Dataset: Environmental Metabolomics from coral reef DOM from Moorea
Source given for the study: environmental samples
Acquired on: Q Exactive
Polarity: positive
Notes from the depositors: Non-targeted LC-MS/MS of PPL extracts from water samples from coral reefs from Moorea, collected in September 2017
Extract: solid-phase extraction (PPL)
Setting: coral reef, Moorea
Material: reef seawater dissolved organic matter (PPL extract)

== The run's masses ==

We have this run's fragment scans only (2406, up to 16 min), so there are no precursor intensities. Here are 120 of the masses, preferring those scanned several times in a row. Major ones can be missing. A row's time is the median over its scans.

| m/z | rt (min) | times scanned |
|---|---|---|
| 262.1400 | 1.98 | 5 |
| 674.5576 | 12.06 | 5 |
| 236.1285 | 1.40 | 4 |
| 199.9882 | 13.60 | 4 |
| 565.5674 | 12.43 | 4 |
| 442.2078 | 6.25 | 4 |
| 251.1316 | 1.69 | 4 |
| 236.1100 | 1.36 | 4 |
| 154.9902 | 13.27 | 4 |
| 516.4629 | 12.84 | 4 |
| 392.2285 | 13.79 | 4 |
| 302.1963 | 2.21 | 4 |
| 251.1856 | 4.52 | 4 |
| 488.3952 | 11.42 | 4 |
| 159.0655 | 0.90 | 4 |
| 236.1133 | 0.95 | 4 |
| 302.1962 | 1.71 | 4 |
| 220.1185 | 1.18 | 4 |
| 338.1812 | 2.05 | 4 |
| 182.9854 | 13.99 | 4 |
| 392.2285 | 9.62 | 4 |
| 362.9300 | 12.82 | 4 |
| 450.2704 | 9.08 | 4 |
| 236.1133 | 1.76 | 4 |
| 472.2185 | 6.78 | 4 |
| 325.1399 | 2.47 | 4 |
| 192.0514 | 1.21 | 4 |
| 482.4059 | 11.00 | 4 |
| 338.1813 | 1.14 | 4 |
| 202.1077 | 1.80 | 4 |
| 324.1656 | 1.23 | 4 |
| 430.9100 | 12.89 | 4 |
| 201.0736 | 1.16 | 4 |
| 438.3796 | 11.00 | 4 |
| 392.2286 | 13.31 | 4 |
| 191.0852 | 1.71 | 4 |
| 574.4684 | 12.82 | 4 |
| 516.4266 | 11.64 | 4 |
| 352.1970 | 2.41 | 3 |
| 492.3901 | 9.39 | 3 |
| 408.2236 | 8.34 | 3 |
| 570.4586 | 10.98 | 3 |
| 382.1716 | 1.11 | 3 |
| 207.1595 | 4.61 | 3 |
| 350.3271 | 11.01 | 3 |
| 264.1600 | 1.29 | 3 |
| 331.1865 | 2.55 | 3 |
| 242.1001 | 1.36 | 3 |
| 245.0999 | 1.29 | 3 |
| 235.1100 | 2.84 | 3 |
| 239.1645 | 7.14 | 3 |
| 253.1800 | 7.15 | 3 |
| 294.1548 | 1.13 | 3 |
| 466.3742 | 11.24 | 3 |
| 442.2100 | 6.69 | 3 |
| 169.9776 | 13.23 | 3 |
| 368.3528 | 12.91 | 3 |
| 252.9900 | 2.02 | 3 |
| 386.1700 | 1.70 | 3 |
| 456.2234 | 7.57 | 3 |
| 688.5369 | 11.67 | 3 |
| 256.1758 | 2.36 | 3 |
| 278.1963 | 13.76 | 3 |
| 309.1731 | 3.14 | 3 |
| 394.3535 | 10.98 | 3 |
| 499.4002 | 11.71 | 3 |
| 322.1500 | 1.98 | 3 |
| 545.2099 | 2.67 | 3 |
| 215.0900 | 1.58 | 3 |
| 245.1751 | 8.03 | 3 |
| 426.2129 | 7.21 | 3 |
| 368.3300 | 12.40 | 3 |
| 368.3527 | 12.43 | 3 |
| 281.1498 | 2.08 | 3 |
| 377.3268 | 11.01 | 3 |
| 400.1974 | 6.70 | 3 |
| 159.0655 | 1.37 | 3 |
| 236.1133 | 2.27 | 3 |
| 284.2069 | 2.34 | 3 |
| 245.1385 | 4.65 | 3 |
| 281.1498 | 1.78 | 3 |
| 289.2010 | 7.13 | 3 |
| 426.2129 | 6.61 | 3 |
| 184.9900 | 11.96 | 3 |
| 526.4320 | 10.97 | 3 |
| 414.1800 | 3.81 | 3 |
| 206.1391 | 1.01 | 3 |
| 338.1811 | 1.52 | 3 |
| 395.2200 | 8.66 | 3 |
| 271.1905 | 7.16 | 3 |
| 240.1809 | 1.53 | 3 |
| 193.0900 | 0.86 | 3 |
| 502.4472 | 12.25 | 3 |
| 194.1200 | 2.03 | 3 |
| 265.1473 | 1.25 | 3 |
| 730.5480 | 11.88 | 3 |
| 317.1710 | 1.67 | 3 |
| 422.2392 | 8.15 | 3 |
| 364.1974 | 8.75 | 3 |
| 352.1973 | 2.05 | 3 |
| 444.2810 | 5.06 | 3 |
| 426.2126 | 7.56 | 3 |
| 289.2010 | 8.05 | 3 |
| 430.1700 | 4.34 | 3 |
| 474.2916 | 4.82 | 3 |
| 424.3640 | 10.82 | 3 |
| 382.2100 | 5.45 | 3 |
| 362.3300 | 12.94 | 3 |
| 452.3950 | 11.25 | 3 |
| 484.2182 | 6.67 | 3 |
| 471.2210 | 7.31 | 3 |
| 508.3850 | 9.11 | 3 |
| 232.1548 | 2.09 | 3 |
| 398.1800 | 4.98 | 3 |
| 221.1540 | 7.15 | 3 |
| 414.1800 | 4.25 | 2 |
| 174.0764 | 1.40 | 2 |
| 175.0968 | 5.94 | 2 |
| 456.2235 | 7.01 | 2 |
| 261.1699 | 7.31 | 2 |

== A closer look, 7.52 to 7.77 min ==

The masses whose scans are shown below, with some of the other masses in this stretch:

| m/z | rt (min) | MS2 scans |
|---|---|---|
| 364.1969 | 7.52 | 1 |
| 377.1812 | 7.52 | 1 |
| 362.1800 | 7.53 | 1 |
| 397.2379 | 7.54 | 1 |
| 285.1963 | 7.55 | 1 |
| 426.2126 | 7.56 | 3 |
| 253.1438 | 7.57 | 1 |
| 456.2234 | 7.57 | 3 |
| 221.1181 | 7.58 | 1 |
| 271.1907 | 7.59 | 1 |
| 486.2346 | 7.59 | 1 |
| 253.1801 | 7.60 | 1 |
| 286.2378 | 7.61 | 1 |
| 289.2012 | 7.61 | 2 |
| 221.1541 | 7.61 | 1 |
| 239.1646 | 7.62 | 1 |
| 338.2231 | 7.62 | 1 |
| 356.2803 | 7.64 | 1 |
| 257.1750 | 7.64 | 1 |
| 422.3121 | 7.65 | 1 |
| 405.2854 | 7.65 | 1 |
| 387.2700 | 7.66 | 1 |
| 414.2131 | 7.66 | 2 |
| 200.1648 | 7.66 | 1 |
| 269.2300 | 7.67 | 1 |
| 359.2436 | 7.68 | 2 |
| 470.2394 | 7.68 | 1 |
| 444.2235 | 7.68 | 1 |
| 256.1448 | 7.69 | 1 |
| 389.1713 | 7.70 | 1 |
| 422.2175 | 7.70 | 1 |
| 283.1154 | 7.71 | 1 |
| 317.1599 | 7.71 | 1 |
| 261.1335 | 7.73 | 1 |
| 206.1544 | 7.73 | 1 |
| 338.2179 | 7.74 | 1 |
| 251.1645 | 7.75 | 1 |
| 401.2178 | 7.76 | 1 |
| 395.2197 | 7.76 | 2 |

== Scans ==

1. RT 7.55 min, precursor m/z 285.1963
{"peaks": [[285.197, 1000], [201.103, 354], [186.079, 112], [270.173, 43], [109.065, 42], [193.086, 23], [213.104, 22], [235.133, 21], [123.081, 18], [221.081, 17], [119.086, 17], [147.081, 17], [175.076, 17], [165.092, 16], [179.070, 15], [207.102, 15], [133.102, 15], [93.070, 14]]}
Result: Ion formula probably C18H25N2O+.
Peaks: 109.065: C7H9O+; 119.086: C9H11+; 123.081: C8H11O+; 133.102: C10H13+; 147.081: C10H11O+; 186.079: C11H10N2O+•; 201.103: C12H13N2O+; 213.104: C13H13N2O+; 270.173: C17H22N2O+•; 285.197: precursor

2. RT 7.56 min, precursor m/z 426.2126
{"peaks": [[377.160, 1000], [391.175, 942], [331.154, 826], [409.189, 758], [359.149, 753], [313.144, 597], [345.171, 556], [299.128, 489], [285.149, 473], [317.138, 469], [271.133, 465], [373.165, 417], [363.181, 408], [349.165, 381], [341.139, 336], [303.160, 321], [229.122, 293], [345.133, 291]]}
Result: C21H32NO8+; most likely C21H28O8 as [M+NH4]+. No structure assigned.
Peaks: 229.122: C15H17O2+; 285.149: C18H21O3+; 299.128: C18H19O4+; 303.160: C18H23O4+; 313.144: C19H21O4+; 317.138: C18H21O5+; 331.154: C19H23O5+; 341.139: C20H21O5+; 345.133: C19H21O6+; 345.171: C20H25O5+; 349.165: C19H25O6+; 359.149: C20H23O6+; 363.181: C20H27O6+; 373.165: C21H25O6+; 377.160: C20H25O7+; 391.175: C21H27O7+

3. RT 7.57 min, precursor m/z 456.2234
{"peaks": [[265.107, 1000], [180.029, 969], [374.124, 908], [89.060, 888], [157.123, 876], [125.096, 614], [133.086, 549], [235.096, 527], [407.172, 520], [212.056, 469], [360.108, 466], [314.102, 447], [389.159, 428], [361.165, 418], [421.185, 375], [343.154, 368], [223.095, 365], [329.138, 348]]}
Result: Ion formula C22H34NO9+; adduct and structure open.
Peaks: 89.060: C4H9O2+; 125.096: C8H13O+; 133.086: C6H13O3+; 157.123: C9H17O2+; 180.029: C8H6NO4+; 212.056: C9H10NO5+; 235.096: C13H15O4+; 265.107: C14H17O5+; 329.138: C19H21O5+; 343.154: C20H23O5+; 361.165: C20H25O6+; 389.159: C21H25O7+; 421.185: C22H29O8+

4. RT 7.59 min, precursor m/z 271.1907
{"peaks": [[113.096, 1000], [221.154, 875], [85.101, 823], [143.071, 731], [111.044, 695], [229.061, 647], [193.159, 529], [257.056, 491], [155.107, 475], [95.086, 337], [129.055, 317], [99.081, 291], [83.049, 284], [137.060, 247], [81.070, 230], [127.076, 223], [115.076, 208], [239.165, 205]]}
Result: C15H27O4+; most likely C15H26O4 as [M+H]+. No structure assigned.
Peaks: 81.070: C6H9+; 83.049: C5H7O+; 85.101: C6H13+; 95.086: C7H11+; 99.081: C6H11O+; 111.044: C6H7O2+; 113.096: C7H13O+; 115.076: C6H11O2+; 127.076: C7H11O2+; 129.055: C6H9O3+; 137.060: C8H9O2+; 143.071: C7H11O3+; 155.107: C9H15O2+; 193.159: C13H21O+; 221.154: C14H21O2+; 239.165: C14H23O3+

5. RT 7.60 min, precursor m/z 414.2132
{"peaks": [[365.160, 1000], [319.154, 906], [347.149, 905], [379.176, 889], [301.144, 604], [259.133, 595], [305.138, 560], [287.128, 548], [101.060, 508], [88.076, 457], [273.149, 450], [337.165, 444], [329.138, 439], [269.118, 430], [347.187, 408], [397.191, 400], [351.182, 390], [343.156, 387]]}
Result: Ion formula C20H32NO8+; adduct and structure open.
Peaks: 101.060: C5H9O2+; 269.118: C17H17O3+; 273.149: C17H21O3+; 287.128: C17H19O4+; 301.144: C18H21O4+; 305.138: C17H21O5+; 319.154: C18H23O5+; 329.138: C19H21O5+; 337.165: C18H25O6+; 343.156: C20H23O5+; 347.149: C19H23O6+; 351.182: C19H27O6+; 365.160: C19H25O7+; 379.176: C20H27O7+

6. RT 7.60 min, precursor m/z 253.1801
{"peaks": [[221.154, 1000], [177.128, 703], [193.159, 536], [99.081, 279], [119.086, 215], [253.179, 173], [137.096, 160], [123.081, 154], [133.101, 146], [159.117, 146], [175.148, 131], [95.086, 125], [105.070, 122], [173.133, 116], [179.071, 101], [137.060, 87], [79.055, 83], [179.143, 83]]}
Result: Appears at about the same time as scan 4, and together they fit one molecule, C15H26O4, as [M+H]+ there and [M+H-H2O]+ here. So this ion is probably C15H25O3+.
Peaks: 79.055: C6H7+; 95.086: C7H11+; 99.081: C6H11O+; 105.070: C8H9+; 119.086: C9H11+; 123.081: C8H11O+; 133.101: C10H13+; 137.060: C8H9O2+; 137.096: C9H13O+; 159.117: C12H15+; 173.133: C13H17+; 175.148: C13H19+; 177.128: C12H17O+; 179.143: C12H19O+; 193.159: C13H21O+; 221.154: C14H21O2+; 253.179: precursor

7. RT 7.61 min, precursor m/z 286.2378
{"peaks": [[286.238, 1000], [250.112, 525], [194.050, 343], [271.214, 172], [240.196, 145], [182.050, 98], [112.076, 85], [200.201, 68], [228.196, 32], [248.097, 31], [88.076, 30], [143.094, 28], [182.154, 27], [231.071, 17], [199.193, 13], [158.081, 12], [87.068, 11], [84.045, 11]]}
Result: Ion formula probably C16H32NO3+. A better scan would help confirm this.

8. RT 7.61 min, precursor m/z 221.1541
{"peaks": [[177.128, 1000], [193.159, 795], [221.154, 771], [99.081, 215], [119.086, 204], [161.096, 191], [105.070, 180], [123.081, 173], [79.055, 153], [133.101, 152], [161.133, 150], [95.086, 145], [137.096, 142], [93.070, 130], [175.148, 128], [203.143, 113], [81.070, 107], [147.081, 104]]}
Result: Ion formula C14H21O2+; adduct and structure open.
Peaks: 79.055: C6H7+; 81.070: C6H9+; 93.070: C7H9+; 95.086: C7H11+; 99.081: C6H11O+; 105.070: C8H9+; 119.086: C9H11+; 123.081: C8H11O+; 133.101: C10H13+; 137.096: C9H13O+; 147.081: C10H11O+; 161.096: C11H13O+; 161.133: C12H17+; 175.148: C13H19+; 177.128: C12H17O+; 193.159: C13H21O+; 203.143: C14H19O+; 221.154: precursor

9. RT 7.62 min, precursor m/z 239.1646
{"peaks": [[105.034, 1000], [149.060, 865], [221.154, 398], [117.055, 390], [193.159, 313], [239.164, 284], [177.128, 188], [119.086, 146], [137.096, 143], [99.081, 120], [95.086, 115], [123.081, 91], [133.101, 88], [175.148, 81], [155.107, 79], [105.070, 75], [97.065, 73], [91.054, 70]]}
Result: Ion formula C14H23O3+; adduct and structure open.
Peaks: 91.054: C7H7+; 95.086: C7H11+; 97.065: C6H9O+; 99.081: C6H11O+; 105.034: C7H5O+; 105.070: C8H9+; 117.055: C5H9O3+; 119.086: C9H11+; 123.081: C8H11O+; 133.101: C10H13+; 137.096: C9H13O+; 155.107: C9H15O2+; 175.148: C13H19+; 177.128: C12H17O+; 193.159: C13H21O+; 221.154: C14H21O2+; 239.164: precursor

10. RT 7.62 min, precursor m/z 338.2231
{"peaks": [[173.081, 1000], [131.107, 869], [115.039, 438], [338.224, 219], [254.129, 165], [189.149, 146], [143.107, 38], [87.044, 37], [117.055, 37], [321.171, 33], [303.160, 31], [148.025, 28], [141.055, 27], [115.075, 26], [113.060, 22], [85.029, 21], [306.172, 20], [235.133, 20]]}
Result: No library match. No formula scored well. By mass alone: 131.107 C7H15O2+, 115.039 C5H7O3+.

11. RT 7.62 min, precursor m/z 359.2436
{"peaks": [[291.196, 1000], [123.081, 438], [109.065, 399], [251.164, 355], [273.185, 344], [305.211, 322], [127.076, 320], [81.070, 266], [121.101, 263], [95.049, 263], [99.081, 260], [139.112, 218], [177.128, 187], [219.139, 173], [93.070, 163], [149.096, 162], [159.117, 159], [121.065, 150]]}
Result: C19H35O6+; most likely C19H34O6 as [M+H]+. No structure assigned. Likely class: Fatty Acyls.
Peaks: 81.070: C6H9+; 93.070: C7H9+; 95.049: C6H7O+; 99.081: C6H11O+; 109.065: C7H9O+; 121.065: C8H9O+; 121.101: C9H13+; 123.081: C8H11O+; 127.076: C7H11O2+; 139.112: C9H15O+; 149.096: C10H13O+; 159.117: C12H15+; 177.128: C12H17O+; 273.185: C18H25O2+; 291.196: C18H27O3+; 305.211: C19H29O3+

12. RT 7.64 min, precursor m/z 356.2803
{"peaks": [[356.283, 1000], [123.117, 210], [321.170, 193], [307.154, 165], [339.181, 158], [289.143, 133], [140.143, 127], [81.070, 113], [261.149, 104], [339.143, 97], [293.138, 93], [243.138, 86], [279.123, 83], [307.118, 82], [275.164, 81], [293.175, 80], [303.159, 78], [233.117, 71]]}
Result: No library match. No formula scored well. By mass alone: 140.143 C9H18N+, 123.117 C9H15+, 81.070 C6H9+.

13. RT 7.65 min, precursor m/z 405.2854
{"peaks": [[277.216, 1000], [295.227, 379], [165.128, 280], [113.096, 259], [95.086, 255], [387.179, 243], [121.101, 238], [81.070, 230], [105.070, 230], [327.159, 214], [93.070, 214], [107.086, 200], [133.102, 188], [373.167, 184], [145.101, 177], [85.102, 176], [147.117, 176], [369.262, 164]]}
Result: C21H41O7+; most likely C21H40O7 as [M+H]+. No structure assigned. A better scan would help confirm this.
Peaks: 81.070: C6H9+; 85.102: C6H13+; 93.070: C7H9+; 95.086: C7H11+; 105.070: C8H9+; 107.086: C8H11+; 113.096: C7H13O+; 121.101: C9H13+; 133.102: C10H13+; 145.101: C11H13+; 147.117: C11H15+; 165.128: C11H17O+; 277.216: C18H29O2+; 295.227: C18H31O3+

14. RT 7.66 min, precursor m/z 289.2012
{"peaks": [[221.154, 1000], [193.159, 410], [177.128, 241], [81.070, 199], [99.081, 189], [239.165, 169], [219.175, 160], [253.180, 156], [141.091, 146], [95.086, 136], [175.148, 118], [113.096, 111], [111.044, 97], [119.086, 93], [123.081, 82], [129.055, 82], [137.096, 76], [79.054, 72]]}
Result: C15H29O5+; most likely C15H28O5 as [M+H]+. No structure assigned.
Peaks: 79.054: C6H7+; 81.070: C6H9+; 95.086: C7H11+; 99.081: C6H11O+; 111.044: C6H7O2+; 113.096: C7H13O+; 119.086: C9H11+; 123.081: C8H11O+; 129.055: C6H9O3+; 137.096: C9H13O+; 141.091: C8H13O2+; 175.148: C13H19+; 177.128: C12H17O+; 193.159: C13H21O+; 221.154: C14H21O2+; 239.165: C14H23O3+; 253.180: C15H25O3+

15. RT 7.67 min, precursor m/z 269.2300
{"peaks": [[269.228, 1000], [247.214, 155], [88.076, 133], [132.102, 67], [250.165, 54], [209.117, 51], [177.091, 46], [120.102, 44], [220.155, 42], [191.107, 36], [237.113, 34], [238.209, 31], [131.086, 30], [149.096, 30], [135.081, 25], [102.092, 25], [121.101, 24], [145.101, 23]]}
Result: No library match. No formula scored well. By mass alone: 102.092 C5H12NO+, 88.076 C4H10NO+.

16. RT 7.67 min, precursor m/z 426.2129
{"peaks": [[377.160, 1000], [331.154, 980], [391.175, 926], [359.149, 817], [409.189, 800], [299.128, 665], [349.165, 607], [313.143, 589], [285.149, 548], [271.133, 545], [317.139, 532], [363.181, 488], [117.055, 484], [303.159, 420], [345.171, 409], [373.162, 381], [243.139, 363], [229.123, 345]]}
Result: C21H32NO8+; most likely C21H28O8 as [M+NH4]+. No structure assigned.
Peaks: 117.055: C5H9O3+; 229.123: C15H17O2+; 243.139: C16H19O2+; 285.149: C18H21O3+; 299.128: C18H19O4+; 303.159: C18H23O4+; 313.143: C19H21O4+; 317.139: C18H21O5+; 331.154: C19H23O5+; 345.171: C20H25O5+; 349.165: C19H25O6+; 359.149: C20H23O6+; 363.181: C20H27O6+; 377.160: C20H25O7+; 391.175: C21H27O7+

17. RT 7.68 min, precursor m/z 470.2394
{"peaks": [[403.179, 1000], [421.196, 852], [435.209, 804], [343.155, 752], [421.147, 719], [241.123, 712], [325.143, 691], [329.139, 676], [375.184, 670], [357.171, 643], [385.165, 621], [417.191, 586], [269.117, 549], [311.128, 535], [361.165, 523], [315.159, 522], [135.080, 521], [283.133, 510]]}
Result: C23H36NO9+; most likely C23H32O9 as [M+NH4]+. No structure assigned.

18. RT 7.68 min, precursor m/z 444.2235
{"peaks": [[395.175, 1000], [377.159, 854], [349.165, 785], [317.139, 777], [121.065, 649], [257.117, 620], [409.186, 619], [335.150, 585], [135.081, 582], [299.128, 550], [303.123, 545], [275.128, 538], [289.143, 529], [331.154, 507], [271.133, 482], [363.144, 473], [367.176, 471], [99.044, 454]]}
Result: C21H34NO9+; most likely C21H30O9 as [M+NH4]+. No structure assigned.
Peaks: 99.044: C5H7O2+; 121.065: C8H9O+; 135.081: C9H11O+; 299.128: C18H19O4+; 317.139: C18H21O5+; 331.154: C19H23O5+; 335.150: C18H23O6+; 349.165: C19H25O6+; 363.144: C19H23O7+; 367.176: C19H27O7+; 377.159: C20H25O7+; 409.186: C21H29O8+

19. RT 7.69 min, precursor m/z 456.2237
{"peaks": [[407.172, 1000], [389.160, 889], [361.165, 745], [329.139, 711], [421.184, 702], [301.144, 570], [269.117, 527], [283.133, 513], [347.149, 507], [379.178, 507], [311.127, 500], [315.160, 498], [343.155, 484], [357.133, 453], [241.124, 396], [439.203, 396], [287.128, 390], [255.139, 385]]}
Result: Ion formula C22H34NO9+; adduct and structure open.
Peaks: 241.124: C16H17O2+; 311.127: C19H19O4+; 315.160: C19H23O4+; 329.139: C19H21O5+; 343.155: C20H23O5+; 347.149: C19H23O6+; 357.133: C20H21O6+; 361.165: C20H25O6+; 389.160: C21H25O7+; 407.172: C21H27O8+

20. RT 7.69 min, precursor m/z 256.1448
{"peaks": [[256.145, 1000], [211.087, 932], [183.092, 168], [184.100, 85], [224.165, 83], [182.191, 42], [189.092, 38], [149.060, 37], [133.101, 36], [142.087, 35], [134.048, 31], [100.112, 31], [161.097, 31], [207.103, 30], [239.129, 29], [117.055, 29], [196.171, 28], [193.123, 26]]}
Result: C15H18N3O+; most likely C15H17N3O as [M+H]+. No structure assigned.
Peaks: 183.092: C12H11N2+; 211.087: C13H11N2O+; 256.145: precursor

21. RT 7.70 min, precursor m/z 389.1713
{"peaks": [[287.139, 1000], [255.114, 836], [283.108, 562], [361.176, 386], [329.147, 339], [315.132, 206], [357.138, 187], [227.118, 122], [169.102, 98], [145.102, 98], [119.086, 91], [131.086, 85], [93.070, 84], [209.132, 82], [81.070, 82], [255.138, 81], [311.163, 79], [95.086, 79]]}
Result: C20H25N2O6+; most likely C20H24N2O6 as [M+H]+. No structure assigned.
Peaks: 81.070: C6H9+; 93.070: C7H9+; 95.086: C7H11+; 119.086: C9H11+; 131.086: C10H11+; 145.102: C11H13+; 169.102: C13H13+; 209.132: C16H17+; 227.118: C14H15N2O+; 255.114: C15H15N2O2+; 255.138: C17H19O2+; 283.108: C16H15N2O3+; 287.139: C16H19N2O3+; 361.176: C19H25N2O5+

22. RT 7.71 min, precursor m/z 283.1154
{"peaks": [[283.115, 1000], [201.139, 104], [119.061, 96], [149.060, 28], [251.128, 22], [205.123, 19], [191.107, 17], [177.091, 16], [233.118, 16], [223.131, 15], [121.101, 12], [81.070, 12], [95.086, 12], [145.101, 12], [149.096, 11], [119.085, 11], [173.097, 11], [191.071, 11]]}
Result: Ion formula C12H20NaO6+; adduct and structure open. This ion alone may not settle the call.

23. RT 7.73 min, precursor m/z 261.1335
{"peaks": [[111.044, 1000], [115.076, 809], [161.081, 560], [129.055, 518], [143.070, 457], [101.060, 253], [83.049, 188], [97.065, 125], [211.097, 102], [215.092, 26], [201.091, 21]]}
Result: C12H21O6+; most likely C12H20O6 as [M+H]+. No structure assigned.
Peaks: 83.049: C5H7O+; 97.065: C6H9O+; 101.060: C5H9O2+; 111.044: C6H7O2+; 115.076: C6H11O2+; 129.055: C6H9O3+; 143.070: C7H11O3+; 161.081: C7H13O4+; 211.097: C11H15O4+

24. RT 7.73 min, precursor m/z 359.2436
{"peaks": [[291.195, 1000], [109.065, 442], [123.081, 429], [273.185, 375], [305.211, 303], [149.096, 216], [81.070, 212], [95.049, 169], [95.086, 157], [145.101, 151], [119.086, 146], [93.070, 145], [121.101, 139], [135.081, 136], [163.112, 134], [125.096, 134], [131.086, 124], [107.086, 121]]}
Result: C19H35O6+; most likely C19H34O6 as [M+H]+. No structure assigned.
Peaks: 81.070: C6H9+; 93.070: C7H9+; 95.049: C6H7O+; 95.086: C7H11+; 107.086: C8H11+; 109.065: C7H9O+; 119.086: C9H11+; 121.101: C9H13+; 123.081: C8H11O+; 125.096: C8H13O+; 131.086: C10H11+; 135.081: C9H11O+; 145.101: C11H13+; 149.096: C10H13O+; 163.112: C11H15O+; 273.185: C18H25O2+; 291.195: C18H27O3+; 305.211: C19H29O3+

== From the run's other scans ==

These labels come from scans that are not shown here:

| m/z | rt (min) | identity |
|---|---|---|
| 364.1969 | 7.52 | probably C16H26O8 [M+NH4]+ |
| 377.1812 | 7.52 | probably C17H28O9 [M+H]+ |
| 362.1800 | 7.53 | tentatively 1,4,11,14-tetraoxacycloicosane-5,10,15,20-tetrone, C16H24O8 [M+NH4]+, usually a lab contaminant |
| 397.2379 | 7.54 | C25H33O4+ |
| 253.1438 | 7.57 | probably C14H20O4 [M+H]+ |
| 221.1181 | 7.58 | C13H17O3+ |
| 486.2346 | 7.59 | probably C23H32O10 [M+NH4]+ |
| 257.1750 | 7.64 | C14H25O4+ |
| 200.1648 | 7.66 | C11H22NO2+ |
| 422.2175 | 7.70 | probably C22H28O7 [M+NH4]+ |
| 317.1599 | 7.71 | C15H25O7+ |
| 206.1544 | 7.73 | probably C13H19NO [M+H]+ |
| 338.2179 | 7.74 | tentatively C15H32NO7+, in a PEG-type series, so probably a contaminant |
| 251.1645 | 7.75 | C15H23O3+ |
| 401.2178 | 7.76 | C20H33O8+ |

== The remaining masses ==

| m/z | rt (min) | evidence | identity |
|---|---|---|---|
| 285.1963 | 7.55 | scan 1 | tentatively C18H25N2O+ |
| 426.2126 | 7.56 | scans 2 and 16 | probably C21H28O8 [M+NH4]+ |
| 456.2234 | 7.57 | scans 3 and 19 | C22H34NO9+ |
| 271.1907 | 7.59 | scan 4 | probably C15H26O4 [M+H]+ |
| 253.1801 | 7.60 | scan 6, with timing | probably [M+H-2H2O]+ of the molecule that gives 289.2012 (C15H28O5) |
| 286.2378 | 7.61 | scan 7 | tentatively C16H32NO3+ |
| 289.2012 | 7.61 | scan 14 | probably C15H28O5 [M+H]+ |
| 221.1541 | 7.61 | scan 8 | C14H21O2+ |
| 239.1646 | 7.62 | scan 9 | C14H23O3+ |
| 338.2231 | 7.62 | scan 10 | unknown |
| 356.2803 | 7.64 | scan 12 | unknown |
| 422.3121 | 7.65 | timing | probably [M+NH4]+ of the molecule that gives 405.2854 (C21H40O7) |
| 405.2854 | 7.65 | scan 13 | probably C21H40O7 [M+H]+ |
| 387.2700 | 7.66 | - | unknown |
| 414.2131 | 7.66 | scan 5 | C20H32NO8+ |
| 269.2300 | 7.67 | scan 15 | unknown |
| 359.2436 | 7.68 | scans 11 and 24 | probably C19H34O6 [M+H]+ |
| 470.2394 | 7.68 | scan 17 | probably C23H32O9 [M+NH4]+ |
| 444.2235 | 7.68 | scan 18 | probably C21H30O9 [M+NH4]+ |
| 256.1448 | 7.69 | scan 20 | probably C15H17N3O [M+H]+ |
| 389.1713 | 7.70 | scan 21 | probably C20H24N2O6 [M+H]+ |
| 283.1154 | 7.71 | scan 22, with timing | probably [M+Na]+ of the molecule that gives 261.1335 (C12H20O6) |
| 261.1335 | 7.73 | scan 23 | probably C12H20O6 [M+H]+ |
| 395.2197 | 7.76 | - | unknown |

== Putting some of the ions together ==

- At 7.61 min, 2 masses probably come from one molecule, C15H28O5: 289.2012 [M+H]+ and 253.1801 [M+H-2H2O]+.
- At 7.65 min, 2 masses probably come from one molecule, C21H40O7: 405.2854 [M+H]+ and 422.3121 [M+NH4]+.
- At 7.73 min, 2 masses probably come from one molecule, C12H20O6: 261.1335 [M+H]+ and 283.1154 [M+Na]+.